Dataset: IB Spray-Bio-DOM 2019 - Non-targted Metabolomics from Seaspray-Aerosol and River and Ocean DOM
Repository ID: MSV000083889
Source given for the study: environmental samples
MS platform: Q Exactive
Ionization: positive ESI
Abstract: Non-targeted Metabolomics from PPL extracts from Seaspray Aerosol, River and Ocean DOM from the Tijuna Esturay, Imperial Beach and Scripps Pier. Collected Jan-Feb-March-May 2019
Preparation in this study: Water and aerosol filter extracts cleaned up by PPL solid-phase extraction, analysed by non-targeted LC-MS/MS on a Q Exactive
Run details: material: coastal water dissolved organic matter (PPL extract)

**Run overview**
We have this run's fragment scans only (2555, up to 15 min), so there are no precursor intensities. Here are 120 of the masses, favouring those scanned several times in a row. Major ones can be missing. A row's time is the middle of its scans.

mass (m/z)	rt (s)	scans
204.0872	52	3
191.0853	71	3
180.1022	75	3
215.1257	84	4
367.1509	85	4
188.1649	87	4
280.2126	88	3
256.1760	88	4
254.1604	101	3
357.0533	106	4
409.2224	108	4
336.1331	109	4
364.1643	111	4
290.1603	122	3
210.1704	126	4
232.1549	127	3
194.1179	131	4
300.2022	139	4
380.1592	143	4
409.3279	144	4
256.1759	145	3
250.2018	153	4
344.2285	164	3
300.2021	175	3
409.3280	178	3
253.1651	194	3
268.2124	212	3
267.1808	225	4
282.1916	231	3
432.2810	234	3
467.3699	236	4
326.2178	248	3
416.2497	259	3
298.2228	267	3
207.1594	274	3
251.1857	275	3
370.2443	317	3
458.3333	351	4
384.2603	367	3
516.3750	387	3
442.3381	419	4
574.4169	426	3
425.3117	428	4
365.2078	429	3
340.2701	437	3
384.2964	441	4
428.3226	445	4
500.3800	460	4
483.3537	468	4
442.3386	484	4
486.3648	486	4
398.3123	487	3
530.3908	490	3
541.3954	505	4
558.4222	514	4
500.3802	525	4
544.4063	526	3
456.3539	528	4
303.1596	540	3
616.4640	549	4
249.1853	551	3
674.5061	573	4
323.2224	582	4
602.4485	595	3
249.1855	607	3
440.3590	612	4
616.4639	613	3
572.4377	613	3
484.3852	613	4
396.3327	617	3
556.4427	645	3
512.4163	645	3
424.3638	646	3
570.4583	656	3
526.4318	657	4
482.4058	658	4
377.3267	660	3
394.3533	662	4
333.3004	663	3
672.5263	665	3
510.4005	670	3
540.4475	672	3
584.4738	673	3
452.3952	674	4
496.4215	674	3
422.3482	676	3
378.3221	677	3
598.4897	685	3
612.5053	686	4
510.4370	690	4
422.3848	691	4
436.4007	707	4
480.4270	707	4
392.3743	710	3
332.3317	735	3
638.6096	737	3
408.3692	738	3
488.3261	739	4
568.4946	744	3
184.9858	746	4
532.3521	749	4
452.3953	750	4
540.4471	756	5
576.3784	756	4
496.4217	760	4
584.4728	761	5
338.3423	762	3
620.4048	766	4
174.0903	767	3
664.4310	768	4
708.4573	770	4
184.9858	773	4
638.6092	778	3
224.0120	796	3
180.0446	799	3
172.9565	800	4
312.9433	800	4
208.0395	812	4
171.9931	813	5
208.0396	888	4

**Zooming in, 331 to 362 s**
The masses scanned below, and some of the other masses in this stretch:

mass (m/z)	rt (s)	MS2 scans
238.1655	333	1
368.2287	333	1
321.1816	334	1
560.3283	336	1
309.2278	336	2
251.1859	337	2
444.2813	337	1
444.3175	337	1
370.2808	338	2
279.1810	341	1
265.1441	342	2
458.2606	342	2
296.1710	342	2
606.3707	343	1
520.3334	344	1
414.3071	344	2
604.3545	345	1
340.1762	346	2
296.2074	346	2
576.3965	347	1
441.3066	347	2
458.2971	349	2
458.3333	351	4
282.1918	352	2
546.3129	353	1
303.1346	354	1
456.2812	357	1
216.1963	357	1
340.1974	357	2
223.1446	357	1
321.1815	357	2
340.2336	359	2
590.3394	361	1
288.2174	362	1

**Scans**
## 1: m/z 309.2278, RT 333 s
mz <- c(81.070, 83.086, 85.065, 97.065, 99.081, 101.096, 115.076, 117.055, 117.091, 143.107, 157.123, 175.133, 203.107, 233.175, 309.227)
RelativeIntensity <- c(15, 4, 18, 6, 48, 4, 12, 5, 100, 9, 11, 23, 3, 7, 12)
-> C15H33O6+; most likely C15H32O6 as [M+H]+. No structure assigned. (p = 0.93).
Assigned peaks: 81.070: C6H9+; 85.065: C5H9O+; 97.065: C6H9O+; 99.081: C6H11O+; 101.096: C6H13O+; 115.076: C6H11O2+; 117.055: C5H9O3+; 117.091: C6H13O2+; 143.107: C8H15O2+; 157.123: C9H17O2+; 175.133: C9H19O3+; 233.175: C12H25O4+ (loss of C3H8O2); 309.227: C15H33O6+ precursor
Ranked candidates for C15H32O6 [M+H]+: PPG (5), CC(O)COC(C)COC(C)COC(C)COC(C)CO (19%); OCCCOCCCOCCCOCCCOCCCO (10%); CC(O)COCC(C)OC(C)COCC(C)OC(C)CO (8%); CC(O)COC(C)COCC(C)OCC(C)OCC(C)O (5%); CC(O)COCC(C)OCC(C)OCC(C)OCC(C)O (in silico) (3%); other (55%)

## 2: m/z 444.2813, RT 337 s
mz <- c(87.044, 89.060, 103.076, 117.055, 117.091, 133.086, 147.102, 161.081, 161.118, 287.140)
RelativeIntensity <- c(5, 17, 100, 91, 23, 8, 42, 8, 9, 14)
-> C19H42NO10+; most likely C19H38O10 as [M+NH4]+. No structure assigned. (p = 0.96).
Assigned peaks: 87.044: C4H7O2+; 89.060: C4H9O2+; 103.076: C5H11O2+; 117.055: C5H9O3+; 117.091: C6H13O2+; 147.102: C7H15O3+; 161.081: C7H13O4+; 161.118: C8H17O3+
Ranked candidates for C19H38O10 [M+NH4]+: COCCOCCOCCOCCOCCOCCOCCOCCC(=O)OC (11%); CCOCCOCCOCCOCCOCCOCCOCCOCC(=O)OC (7%); other (82%)

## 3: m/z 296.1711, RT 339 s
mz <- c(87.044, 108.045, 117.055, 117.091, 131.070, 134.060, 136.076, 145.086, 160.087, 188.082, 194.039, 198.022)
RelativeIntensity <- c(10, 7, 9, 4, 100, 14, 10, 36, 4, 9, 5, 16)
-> C12H26NO7+; most likely C12H22O7 as [M+NH4]+. No structure assigned. (p = 0.98).
Assigned peaks: 87.044: C4H7O2+; 117.055: C5H9O3+; 131.070: C6H11O3+; 145.086: C7H13O3+

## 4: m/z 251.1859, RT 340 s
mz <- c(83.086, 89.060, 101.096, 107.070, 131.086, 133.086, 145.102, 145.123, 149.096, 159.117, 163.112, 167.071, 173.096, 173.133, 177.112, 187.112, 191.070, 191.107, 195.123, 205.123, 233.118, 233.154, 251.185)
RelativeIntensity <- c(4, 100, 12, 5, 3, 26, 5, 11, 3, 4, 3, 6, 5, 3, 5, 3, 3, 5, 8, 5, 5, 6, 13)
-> Formula C12H26O5, ion [M+H]+. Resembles Tetraethyleneglycol monobutyl ether (C(CO)OCCOCCOCCOCCCC) but not peak for peak; possibly an isomer.
Assigned peaks: 83.086: C6H11+; 89.060: C4H9O2+; 101.096: C6H13O+; 107.070: C4H11O3+; 145.123: C8H17O2+; 177.112: C8H17O4+ (loss of C4H10O); 195.123: C8H19O5+ (loss of C4H8); 251.185: C12H27O5+ precursor

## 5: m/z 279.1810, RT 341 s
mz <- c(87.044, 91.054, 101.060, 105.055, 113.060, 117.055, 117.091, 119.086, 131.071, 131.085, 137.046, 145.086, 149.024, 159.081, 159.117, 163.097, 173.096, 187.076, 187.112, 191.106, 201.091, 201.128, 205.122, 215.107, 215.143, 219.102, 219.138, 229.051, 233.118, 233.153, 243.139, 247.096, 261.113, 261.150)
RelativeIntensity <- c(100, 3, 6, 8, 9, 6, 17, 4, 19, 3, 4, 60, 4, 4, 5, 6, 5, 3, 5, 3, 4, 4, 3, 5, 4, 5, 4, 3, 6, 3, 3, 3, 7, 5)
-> C13H27O6+; most likely C13H26O6 as [M+H]+. No structure assigned. (p = 0.90).
Assigned peaks: 87.044: C4H7O2+; 101.060: C5H9O2+; 105.055: C4H9O3+; 113.060: C6H9O2+; 117.055: C5H9O3+; 117.091: C6H13O2+; 131.071: C6H11O3+; 145.086: C7H13O3+; 159.117: C12H15+; 163.097: C7H15O4+

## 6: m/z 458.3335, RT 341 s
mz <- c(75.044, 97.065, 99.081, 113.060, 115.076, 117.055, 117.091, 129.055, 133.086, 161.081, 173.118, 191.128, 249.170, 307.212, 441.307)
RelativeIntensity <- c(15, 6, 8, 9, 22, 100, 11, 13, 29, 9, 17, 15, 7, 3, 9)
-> C21H48NO9+; most likely C21H44O9 as [M+NH4]+. No structure assigned. (p = 0.95).
Assigned peaks: 75.044: C3H7O2+; 97.065: C6H9O+; 99.081: C6H11O+; 113.060: C6H9O2+; 115.076: C6H11O2+; 117.055: C5H9O3+; 117.091: C6H13O2+; 129.055: C6H9O3+; 161.081: C7H13O4+; 173.118: C9H17O3+; 191.128: C9H19O4+; 249.170: C12H25O5+; 441.307: C21H45O9+ (loss of NH3)

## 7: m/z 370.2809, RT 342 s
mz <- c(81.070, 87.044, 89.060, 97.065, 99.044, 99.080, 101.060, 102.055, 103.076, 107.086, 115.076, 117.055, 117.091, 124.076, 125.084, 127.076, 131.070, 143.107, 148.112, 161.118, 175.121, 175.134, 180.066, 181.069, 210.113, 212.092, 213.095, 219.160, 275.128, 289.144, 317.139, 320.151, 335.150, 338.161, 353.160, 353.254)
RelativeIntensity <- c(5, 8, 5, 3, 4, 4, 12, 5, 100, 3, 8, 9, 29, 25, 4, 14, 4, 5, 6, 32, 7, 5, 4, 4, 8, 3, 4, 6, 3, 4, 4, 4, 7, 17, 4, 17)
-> The ion is C17H40NO7+. (p = 0.94).
Assigned peaks: 81.070: C6H9+; 87.044: C4H7O2+; 89.060: C4H9O2+; 99.044: C5H7O2+; 99.080: C6H11O+; 101.060: C5H9O2+; 103.076: C5H11O2+; 115.076: C6H11O2+; 117.055: C5H9O3+; 117.091: C6H13O2+; 127.076: C7H11O2+; 143.107: C8H15O2+; 161.118: C8H17O3+; 175.134: C9H19O3+; 353.254: C17H37O7+ (loss of NH3)

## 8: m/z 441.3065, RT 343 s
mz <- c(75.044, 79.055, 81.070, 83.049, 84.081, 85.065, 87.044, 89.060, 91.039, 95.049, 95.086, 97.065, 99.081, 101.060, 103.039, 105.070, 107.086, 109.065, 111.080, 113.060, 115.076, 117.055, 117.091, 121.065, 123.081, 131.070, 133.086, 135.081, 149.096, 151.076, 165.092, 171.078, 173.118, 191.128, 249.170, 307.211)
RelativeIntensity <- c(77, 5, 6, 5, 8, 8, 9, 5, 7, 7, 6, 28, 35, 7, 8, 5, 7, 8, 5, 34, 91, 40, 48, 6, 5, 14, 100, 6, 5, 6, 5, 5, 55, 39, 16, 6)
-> Elutes with scan 6, and together they fit one molecule, C21H44O9, as [M+NH4]+ there and [M+H]+ here. The ion is then C21H45O9+.
Assigned peaks: 75.044: C3H7O2+; 79.055: C6H7+; 81.070: C6H9+; 83.049: C5H7O+; 85.065: C5H9O+; 87.044: C4H7O2+; 89.060: C4H9O2+; 91.039: C3H7O3+; 95.049: C6H7O+; 95.086: C7H11+; 97.065: C6H9O+; 99.081: C6H11O+; 101.060: C5H9O2+; 103.039: C4H7O3+; 105.070: C8H9+; 107.086: C8H11+; 109.065: C7H9O+; 111.080: C7H11O+; 113.060: C6H9O2+; 115.076: C6H11O2+; 117.055: C5H9O3+; 117.091: C6H13O2+; 121.065: C8H9O+; 123.081: C8H11O+; 131.070: C6H11O3+; 135.081: C9H11O+; 149.096: C10H13O+; 151.076: C9H11O2+; 165.092: C10H13O2+; 173.118: C9H17O3+; 191.128: C9H19O4+; 249.170: C12H25O5+; 307.211: C15H31O6+

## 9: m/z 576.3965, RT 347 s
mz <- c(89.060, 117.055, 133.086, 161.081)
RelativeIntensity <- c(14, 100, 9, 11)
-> C26H58NO12+; most likely C26H54O12 as [M+NH4]+. No structure assigned. (p = 0.92).
Assigned peaks: 89.060: C4H9O2+; 117.055: C5H9O3+; 161.081: C7H13O4+
Ranked candidates for C26H54O12 [M+NH4]+: COCCOCCOCCOCCOCCOCCOCCOCCOCCOCCOCCOC(C)C (16%); CCCCOCCOCCOCCOCCOCCOCCOCCOCCOCCOCCOCCO (8%); other (76%)

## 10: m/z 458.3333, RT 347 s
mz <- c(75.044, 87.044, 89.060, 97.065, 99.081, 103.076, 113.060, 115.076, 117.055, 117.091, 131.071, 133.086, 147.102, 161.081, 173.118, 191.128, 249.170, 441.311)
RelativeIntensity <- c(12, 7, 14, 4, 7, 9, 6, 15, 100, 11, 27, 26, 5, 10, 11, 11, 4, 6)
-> C21H48NO9+; most likely C21H44O9 as [M+NH4]+. No structure assigned. (p = 0.98).
Assigned peaks: 75.044: C3H7O2+; 87.044: C4H7O2+; 89.060: C4H9O2+; 97.065: C6H9O+; 99.081: C6H11O+; 103.076: C5H11O2+; 113.060: C6H9O2+; 115.076: C6H11O2+; 117.055: C5H9O3+; 117.091: C6H13O2+; 131.071: C6H11O3+; 147.102: C7H15O3+; 161.081: C7H13O4+; 173.118: C9H17O3+; 191.128: C9H19O4+; 249.170: C12H25O5+

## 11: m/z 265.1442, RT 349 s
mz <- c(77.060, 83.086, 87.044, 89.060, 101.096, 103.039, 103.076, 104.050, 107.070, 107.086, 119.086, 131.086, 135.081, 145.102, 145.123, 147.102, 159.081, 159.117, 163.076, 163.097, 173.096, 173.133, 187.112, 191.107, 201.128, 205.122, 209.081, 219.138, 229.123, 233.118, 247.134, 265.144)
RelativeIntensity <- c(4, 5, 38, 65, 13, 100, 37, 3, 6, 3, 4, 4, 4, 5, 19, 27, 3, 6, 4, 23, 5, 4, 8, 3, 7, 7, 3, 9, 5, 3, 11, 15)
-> The ion is C15H21O4+. (p = 1.00).
Assigned peaks: 77.060: C3H9O2+; 83.086: C6H11+; 87.044: C4H7O2+; 101.096: C6H13O+; 103.039: C4H7O3+; 103.076: C5H11O2+; 107.070: C4H11O3+; 131.086: C10H11+; 135.081: C9H11O+; 145.102: C11H13+; 145.123: C8H17O2+; 147.102: C7H15O3+; 159.117: C12H15+; 163.076: C10H11O2+; 163.097: C7H15O4+; 173.096: C12H13O+ (loss of C3H8O3); 187.112: C13H15O+ (loss of C2H6O3); 201.128: C14H17O+ (loss of CH2O2 + H2O); 205.122: C13H17O2+ (loss of C2H4O2); 219.138: C14H19O2+ (loss of CH2O2); 229.123: C15H17O2+ (loss of 2 H2O); 247.134: C15H19O3+ (loss of H2O); 265.144: C15H21O4+ precursor

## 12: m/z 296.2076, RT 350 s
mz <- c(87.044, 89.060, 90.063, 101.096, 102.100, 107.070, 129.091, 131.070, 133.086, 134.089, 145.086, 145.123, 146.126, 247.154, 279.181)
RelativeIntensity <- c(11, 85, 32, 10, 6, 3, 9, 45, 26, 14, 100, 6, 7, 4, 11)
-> C13H30NO6+; most likely C13H26O6 as [M+NH4]+. No structure assigned. (p = 0.99).
Assigned peaks: 87.044: C4H7O2+; 89.060: C4H9O2+; 101.096: C6H13O+; 129.091: C7H13O2+; 131.070: C6H11O3+; 145.086: C7H13O3+; 145.123: C8H17O2+; 247.154: C12H23O5+; 279.181: C13H27O6+ (loss of NH3)

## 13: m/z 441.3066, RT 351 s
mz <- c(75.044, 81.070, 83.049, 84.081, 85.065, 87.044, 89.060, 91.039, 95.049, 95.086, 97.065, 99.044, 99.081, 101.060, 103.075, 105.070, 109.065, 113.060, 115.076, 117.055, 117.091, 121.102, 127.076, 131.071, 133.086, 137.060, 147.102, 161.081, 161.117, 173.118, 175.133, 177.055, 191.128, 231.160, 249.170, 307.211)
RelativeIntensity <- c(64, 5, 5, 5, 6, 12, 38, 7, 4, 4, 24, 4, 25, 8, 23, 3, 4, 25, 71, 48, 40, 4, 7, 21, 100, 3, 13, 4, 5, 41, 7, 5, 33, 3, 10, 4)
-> Appears at about the same time as scan 6, and together they fit one molecule, C21H44O9, as [M+NH4]+ there and [M+H]+ here. So this ion is probably C21H45O9+.
Assigned peaks: 75.044: C3H7O2+; 81.070: C6H9+; 83.049: C5H7O+; 85.065: C5H9O+; 87.044: C4H7O2+; 89.060: C4H9O2+; 91.039: C3H7O3+; 97.065: C6H9O+; 99.044: C5H7O2+; 99.081: C6H11O+; 101.060: C5H9O2+; 103.075: C5H11O2+; 109.065: C7H9O+; 113.060: C6H9O2+; 115.076: C6H11O2+; 117.055: C5H9O3+; 117.091: C6H13O2+; 121.102: C9H13+; 127.076: C7H11O2+; 131.071: C6H11O3+; 147.102: C7H15O3+; 161.117: C8H17O3+; 173.118: C9H17O3+; 175.133: C9H19O3+; 177.055: C10H9O3+; 191.128: C9H19O4+; 249.170: C12H25O5+; 307.211: C15H31O6+

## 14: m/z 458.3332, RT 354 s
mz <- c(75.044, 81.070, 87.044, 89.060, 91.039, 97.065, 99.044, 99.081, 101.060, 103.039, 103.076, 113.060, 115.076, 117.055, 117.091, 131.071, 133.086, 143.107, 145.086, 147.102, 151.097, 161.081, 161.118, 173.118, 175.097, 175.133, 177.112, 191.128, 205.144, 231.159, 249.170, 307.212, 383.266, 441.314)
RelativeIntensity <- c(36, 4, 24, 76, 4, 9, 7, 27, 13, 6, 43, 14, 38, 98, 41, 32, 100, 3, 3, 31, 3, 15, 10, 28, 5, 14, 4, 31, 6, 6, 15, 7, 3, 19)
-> C21H48NO9+; most likely C21H44O9 as [M+NH4]+. No structure assigned. (p = 0.98).
Assigned peaks: 75.044: C3H7O2+; 81.070: C6H9+; 87.044: C4H7O2+; 89.060: C4H9O2+; 97.065: C6H9O+; 99.044: C5H7O2+; 99.081: C6H11O+; 101.060: C5H9O2+; 103.039: C4H7O3+; 103.076: C5H11O2+; 113.060: C6H9O2+; 115.076: C6H11O2+; 117.055: C5H9O3+; 117.091: C6H13O2+; 131.071: C6H11O3+; 147.102: C7H15O3+; 161.081: C7H13O4+; 161.118: C8H17O3+; 173.118: C9H17O3+; 175.097: C8H15O4+; 175.133: C9H19O3+; 191.128: C9H19O4+; 205.144: C10H21O4+; 231.159: C12H23O4+; 249.170: C12H25O5+

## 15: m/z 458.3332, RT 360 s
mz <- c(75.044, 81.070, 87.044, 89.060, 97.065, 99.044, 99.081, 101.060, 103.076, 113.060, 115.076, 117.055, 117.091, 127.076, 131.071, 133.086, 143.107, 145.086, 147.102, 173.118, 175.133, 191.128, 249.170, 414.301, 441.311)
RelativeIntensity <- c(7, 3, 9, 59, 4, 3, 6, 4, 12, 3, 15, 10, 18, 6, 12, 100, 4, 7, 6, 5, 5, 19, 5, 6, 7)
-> C21H48NO9+; most likely C21H44O9 as [M+NH4]+. No structure assigned. (p = 0.98). Likely class: Organooxygen compounds.
Assigned peaks: 75.044: C3H7O2+; 87.044: C4H7O2+; 89.060: C4H9O2+; 99.081: C6H11O+; 101.060: C5H9O2+; 103.076: C5H11O2+; 115.076: C6H11O2+; 117.055: C5H9O3+; 117.091: C6H13O2+; 127.076: C7H11O2+; 131.071: C6H11O3+; 143.107: C8H15O2+; 145.086: C7H13O3+; 147.102: C7H15O3+; 173.118: C9H17O3+; 175.133: C9H19O3+; 191.128: C9H19O4+; 249.170: C12H25O5+

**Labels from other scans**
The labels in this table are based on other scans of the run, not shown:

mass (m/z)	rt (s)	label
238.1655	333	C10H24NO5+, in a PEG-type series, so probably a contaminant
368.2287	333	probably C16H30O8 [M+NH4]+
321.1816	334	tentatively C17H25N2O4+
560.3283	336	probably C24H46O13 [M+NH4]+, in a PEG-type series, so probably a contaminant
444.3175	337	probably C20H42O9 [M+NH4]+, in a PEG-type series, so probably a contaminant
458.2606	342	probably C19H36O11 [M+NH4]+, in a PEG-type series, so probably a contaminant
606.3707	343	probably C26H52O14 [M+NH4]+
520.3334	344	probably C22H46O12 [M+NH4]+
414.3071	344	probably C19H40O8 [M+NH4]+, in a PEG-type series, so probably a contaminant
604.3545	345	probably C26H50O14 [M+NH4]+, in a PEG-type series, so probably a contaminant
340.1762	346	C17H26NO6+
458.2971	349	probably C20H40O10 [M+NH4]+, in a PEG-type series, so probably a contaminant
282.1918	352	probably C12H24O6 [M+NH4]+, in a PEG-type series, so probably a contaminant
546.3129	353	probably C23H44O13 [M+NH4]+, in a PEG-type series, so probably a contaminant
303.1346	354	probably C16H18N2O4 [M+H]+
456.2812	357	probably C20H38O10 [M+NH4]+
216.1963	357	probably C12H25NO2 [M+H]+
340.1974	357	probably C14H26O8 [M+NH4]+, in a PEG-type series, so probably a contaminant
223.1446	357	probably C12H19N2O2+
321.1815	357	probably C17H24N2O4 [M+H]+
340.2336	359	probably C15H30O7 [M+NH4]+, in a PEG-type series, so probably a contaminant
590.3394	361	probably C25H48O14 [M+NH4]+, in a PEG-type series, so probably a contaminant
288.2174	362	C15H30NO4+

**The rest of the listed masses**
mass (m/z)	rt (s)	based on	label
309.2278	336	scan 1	probably C15H32O6 [M+H]+
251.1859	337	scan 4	tentatively Tetraethyleneglycol monobutyl ether or an isomer, C12H26O5 [M+H]+, usually a lab contaminant
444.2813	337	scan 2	probably C19H38O10 [M+NH4]+, in a PEG-type series, so probably a contaminant
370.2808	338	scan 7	C17H40NO7+, in a PEG-type series, so probably a contaminant
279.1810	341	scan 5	probably C13H26O6 [M+H]+
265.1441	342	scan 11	C15H21O4+
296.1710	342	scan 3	probably C12H22O7 [M+NH4]+, in a PEG-type series, so probably a contaminant
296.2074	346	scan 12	probably C13H26O6 [M+NH4]+, in a PEG-type series, so probably a contaminant
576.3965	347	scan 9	probably C26H54O12 [M+NH4]+, in a PEG-type series, so probably a contaminant
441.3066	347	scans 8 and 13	probably C21H44O9 [M+H]+
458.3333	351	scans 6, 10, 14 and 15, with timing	probably [M+NH4]+ of the molecule that gives 441.3066 (C21H44O9)

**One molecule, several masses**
- At 347 s, 2 masses probably come from one molecule, C21H44O9: 441.3066 [M+H]+ and 458.3333 [M+NH4]+.